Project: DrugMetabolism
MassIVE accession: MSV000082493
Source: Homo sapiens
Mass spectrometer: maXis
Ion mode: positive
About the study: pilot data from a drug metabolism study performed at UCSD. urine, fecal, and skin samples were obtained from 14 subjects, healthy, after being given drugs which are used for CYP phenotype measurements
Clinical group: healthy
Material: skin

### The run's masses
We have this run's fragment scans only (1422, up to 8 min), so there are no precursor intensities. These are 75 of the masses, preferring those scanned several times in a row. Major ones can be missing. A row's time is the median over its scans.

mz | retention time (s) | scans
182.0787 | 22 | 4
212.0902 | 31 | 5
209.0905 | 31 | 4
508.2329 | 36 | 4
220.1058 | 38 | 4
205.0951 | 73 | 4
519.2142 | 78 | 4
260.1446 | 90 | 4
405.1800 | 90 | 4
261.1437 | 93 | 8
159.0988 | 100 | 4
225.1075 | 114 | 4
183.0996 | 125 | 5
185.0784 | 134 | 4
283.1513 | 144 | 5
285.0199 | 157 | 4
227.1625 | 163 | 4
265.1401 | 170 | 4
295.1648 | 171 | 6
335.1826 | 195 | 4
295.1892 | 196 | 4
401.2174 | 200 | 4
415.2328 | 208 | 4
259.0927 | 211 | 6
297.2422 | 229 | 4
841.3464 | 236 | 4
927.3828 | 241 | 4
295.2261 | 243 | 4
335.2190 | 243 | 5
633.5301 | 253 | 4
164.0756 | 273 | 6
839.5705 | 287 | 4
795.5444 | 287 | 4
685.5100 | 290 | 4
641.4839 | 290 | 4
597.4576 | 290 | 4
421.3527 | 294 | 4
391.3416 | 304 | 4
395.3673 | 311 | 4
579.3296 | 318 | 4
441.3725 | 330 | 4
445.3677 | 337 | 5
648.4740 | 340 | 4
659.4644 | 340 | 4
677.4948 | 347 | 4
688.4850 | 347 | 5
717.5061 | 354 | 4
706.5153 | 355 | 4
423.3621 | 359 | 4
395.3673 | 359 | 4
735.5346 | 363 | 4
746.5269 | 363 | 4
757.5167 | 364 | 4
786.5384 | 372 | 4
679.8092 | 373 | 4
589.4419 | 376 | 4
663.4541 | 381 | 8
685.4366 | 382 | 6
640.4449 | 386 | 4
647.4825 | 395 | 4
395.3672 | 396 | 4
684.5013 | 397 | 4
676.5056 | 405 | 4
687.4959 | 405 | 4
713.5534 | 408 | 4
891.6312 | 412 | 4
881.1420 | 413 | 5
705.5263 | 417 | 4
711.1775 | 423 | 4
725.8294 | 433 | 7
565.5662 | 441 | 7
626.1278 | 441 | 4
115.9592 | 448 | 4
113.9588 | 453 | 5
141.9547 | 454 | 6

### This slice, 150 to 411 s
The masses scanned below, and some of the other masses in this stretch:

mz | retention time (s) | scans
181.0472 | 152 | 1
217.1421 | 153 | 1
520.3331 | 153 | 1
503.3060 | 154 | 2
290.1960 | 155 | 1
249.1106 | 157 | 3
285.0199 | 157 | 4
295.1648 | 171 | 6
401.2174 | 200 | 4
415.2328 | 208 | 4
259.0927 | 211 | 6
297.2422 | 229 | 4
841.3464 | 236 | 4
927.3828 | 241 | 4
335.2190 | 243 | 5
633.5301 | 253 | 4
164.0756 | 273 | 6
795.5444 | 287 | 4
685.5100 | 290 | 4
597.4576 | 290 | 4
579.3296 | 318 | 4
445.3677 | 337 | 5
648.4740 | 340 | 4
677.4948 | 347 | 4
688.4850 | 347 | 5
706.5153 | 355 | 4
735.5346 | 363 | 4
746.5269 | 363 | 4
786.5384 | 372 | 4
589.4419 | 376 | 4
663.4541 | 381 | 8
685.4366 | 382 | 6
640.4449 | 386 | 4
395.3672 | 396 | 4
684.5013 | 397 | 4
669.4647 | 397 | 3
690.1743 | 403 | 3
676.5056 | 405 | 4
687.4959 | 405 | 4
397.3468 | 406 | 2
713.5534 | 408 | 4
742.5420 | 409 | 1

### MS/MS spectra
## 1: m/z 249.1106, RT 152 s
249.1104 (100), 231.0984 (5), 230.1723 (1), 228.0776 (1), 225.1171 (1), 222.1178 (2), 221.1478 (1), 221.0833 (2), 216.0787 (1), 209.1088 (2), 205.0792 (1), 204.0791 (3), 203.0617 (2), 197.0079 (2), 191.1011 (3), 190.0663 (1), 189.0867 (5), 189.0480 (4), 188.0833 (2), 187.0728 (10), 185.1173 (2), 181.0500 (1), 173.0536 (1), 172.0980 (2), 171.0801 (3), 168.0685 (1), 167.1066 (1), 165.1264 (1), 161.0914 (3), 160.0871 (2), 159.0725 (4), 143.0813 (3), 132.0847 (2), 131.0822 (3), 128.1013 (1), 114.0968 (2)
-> Composition C14H17O4+; not identified further. This scan alone may not settle the call.

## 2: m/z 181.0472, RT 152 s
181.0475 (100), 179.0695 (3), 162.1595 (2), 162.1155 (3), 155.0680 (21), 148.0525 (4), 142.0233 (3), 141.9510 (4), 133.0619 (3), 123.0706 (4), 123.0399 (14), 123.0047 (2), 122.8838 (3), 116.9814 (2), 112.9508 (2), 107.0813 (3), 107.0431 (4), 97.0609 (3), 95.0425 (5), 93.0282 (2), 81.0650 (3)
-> Tentative composition C9H9O4+. This scan alone may not settle the call.

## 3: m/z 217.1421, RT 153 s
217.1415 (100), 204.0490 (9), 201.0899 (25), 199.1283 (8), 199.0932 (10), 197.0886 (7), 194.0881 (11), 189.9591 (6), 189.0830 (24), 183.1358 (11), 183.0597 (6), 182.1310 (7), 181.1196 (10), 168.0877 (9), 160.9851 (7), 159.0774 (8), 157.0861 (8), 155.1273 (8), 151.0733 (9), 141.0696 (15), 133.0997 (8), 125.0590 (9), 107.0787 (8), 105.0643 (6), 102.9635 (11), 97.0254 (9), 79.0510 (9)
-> Mass differences fit 2 H2O to 181.1196. No formula scored well. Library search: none.

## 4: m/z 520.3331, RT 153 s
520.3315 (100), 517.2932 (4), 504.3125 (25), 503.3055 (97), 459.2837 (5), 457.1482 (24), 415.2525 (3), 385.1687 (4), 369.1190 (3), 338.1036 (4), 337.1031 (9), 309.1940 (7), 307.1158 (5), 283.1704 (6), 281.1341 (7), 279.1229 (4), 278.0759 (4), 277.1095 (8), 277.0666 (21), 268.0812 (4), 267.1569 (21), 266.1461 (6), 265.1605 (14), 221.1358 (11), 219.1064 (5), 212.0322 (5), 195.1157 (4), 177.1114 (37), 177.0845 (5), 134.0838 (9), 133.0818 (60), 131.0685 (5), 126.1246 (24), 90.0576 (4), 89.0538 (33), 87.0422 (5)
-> [M+NH4]+ of C22H46O12, probably undecaethylene glycol, OCCOCCOCCOCCOCCOCCOCCOCCOCCOCCOCCO.

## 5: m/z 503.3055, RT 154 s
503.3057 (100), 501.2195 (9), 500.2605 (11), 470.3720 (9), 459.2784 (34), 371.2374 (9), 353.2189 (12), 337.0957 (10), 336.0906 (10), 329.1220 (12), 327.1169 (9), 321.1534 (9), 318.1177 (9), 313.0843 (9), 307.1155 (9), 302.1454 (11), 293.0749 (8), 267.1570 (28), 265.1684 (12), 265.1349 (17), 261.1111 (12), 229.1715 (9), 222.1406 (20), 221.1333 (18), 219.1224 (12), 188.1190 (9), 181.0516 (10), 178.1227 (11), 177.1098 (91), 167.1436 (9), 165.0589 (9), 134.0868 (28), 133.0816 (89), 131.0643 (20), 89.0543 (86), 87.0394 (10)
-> Elutes with scan 4, and together they fit one molecule, C22H46O12, as [M+NH4]+ there and [M+H]+ here. So this ion is probably C22H47O12+.

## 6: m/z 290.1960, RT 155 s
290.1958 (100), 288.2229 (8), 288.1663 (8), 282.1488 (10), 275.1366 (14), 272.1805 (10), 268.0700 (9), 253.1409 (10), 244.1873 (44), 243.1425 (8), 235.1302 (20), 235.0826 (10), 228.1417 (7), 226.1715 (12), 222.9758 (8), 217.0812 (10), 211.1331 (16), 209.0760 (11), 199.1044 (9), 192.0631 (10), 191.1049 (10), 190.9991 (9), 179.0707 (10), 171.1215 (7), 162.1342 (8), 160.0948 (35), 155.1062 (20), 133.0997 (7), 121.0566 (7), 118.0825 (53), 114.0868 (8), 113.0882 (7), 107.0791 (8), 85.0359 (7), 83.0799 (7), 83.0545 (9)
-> Tentative composition C14H28NO5+.

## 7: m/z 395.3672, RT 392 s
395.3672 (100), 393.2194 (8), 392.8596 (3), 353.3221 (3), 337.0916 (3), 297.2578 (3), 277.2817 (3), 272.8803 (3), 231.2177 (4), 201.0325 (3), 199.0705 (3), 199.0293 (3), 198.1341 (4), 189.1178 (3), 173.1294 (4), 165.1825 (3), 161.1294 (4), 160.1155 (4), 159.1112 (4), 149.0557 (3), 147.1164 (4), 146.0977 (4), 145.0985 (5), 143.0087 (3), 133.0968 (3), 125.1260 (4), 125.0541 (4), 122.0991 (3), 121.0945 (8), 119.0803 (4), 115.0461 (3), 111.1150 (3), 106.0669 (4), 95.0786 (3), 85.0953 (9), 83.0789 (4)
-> Tentative composition C29H47+. This scan alone may not settle the call.

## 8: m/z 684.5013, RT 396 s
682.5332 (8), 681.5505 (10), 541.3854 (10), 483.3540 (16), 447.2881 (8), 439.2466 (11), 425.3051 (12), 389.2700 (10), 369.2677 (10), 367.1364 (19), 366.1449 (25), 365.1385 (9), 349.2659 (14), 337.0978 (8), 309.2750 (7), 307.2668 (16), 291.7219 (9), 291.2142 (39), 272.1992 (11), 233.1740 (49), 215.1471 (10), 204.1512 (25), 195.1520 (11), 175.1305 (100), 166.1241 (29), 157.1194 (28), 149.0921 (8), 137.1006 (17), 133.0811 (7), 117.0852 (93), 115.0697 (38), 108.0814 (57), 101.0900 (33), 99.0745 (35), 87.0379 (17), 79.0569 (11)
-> By mass alone: 108.0814 C7H10N+. No formula scored well. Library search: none.

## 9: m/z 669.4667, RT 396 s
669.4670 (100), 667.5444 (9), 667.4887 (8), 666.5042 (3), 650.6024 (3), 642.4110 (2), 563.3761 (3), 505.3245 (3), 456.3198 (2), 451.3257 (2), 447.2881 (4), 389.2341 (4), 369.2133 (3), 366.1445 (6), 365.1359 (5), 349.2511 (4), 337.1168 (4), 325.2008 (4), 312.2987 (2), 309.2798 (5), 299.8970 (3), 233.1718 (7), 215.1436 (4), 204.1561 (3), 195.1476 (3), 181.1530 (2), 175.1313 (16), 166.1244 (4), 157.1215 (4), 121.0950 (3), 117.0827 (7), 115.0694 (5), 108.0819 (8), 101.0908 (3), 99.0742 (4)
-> By mass alone: 121.0950 C4H13N2O2+, 108.0819 C7H10N+. No formula scored well. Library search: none.

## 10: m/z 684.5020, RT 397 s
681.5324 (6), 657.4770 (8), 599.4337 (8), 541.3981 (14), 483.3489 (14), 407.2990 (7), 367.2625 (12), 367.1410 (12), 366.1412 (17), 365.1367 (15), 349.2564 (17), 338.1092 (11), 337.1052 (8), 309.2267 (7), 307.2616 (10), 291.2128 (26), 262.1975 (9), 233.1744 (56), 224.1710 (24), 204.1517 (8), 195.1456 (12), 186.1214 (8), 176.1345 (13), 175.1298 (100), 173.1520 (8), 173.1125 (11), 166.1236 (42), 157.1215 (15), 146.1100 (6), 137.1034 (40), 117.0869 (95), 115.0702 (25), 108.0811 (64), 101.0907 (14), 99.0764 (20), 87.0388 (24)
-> By mass alone: 166.1236 C10H16NO+, 108.0811 C7H10N+. No formula scored well. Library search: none.

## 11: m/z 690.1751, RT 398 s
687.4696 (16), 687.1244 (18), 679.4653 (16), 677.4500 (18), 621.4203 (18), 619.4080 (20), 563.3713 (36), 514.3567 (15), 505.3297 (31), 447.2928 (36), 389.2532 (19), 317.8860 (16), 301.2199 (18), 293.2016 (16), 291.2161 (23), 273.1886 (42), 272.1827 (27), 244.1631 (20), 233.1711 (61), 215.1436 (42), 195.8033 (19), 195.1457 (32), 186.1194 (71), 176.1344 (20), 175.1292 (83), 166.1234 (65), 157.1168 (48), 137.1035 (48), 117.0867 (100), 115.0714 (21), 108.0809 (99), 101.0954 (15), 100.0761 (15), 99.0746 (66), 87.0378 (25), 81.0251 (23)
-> By mass alone: 166.1234 C10H16NO+, 108.0809 C7H10N+. No formula scored well. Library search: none.

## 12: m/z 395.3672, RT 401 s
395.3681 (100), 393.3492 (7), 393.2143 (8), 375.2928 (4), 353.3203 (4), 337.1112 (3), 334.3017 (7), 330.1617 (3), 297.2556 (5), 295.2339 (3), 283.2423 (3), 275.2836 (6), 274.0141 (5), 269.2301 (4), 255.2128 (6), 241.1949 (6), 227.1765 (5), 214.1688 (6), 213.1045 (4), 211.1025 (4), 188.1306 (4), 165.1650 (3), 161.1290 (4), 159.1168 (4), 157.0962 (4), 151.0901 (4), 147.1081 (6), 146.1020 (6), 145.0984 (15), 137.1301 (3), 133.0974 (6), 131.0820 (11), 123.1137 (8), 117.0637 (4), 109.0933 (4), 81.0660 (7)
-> Tentative composition C29H47+. This scan alone may not settle the call.

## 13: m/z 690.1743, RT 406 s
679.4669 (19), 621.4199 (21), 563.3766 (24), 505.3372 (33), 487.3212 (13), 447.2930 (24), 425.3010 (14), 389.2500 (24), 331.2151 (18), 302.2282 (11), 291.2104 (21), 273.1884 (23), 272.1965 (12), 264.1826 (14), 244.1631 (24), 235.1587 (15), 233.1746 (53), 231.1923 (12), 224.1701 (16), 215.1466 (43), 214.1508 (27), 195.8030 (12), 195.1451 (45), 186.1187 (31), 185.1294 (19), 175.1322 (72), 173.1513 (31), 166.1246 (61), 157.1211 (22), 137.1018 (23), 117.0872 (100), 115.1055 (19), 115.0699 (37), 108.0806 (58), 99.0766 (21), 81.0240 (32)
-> By mass alone: 108.0806 C7H10N+. No formula scored well. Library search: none.

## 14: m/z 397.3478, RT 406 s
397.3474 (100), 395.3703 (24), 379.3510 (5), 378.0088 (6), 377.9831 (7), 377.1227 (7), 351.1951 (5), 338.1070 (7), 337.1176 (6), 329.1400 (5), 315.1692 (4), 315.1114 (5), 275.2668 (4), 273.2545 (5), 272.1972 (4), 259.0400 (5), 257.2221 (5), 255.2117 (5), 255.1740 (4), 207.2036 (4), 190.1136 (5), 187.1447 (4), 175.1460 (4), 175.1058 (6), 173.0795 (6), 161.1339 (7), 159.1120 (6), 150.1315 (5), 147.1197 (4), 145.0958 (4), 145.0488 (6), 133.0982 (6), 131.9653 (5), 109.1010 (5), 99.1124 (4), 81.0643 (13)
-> Tentative composition C28H45O+. This scan alone may not settle the call.

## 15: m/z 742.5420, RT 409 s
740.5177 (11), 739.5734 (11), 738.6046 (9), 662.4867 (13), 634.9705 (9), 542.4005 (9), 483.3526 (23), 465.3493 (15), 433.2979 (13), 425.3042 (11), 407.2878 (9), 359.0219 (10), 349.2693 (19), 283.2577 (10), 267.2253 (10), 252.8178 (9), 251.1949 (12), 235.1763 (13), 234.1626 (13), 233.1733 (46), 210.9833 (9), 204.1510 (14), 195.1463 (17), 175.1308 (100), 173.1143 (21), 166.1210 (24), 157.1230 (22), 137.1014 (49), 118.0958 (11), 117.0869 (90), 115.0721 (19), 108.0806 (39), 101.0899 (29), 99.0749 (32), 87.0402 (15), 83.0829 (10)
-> By mass alone: 157.1230 C9H17O2+, 118.0958 C4H12N3O+, 108.0806 C7H10N+. No formula scored well. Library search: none.

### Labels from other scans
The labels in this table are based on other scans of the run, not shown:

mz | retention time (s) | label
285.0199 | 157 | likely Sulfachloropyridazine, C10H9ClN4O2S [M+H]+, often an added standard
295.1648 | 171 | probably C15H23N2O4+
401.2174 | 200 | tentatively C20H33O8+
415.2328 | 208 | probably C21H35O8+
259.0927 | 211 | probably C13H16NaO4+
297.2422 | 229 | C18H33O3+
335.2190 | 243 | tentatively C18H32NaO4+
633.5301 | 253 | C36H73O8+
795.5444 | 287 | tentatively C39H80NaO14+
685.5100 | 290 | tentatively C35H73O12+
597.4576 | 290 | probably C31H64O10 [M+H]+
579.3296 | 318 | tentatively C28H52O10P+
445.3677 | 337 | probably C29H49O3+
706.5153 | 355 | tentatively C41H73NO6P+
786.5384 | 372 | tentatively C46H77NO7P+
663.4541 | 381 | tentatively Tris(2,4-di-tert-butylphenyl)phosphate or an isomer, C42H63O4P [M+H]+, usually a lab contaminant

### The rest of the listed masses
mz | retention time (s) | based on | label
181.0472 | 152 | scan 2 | tentatively C9H9O4+
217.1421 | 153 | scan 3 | not assigned
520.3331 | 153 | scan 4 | likely undecaethylene glycol, C22H46O12 [M+NH4]+, usually a lab contaminant
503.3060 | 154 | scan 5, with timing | probably [M+H]+ of the molecule that gives 520.3331 (likely undecaethylene glycol), usually a lab contaminant
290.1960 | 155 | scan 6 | tentatively C14H28NO5+
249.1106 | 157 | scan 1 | probably C14H17O4+
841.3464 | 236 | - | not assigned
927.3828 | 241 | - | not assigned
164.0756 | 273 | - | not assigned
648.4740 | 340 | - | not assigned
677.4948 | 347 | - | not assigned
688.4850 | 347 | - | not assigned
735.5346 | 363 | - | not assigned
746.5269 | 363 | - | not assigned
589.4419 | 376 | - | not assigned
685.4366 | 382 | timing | probably [M+Na]+ of the molecule that gives 663.4541 (tentatively Tris(2,4-di-tert-butylphenyl)phosphate or an isomer), usually a lab contaminant
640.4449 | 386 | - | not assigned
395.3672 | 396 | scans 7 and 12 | tentatively C29H47+
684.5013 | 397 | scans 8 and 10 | not assigned
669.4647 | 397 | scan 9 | not assigned
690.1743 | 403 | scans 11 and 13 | not assigned
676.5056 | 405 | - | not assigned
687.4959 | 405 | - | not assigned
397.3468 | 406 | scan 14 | tentatively C28H45O+
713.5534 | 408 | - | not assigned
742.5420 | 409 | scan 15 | not assigned

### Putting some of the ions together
- At 153 s, 2 masses probably come from one molecule, likely undecaethylene glycol (C22H46O12), usually a lab contaminant: 520.3331 [M+NH4]+ and 503.3060 [M+H]+.
- At 381 s, 2 masses probably come from one molecule, tentatively Tris(2,4-di-tert-butylphenyl)phosphate or an isomer (C42H63O4P), usually a lab contaminant: 663.4541 [M+H]+ and 685.4366 [M+Na]+.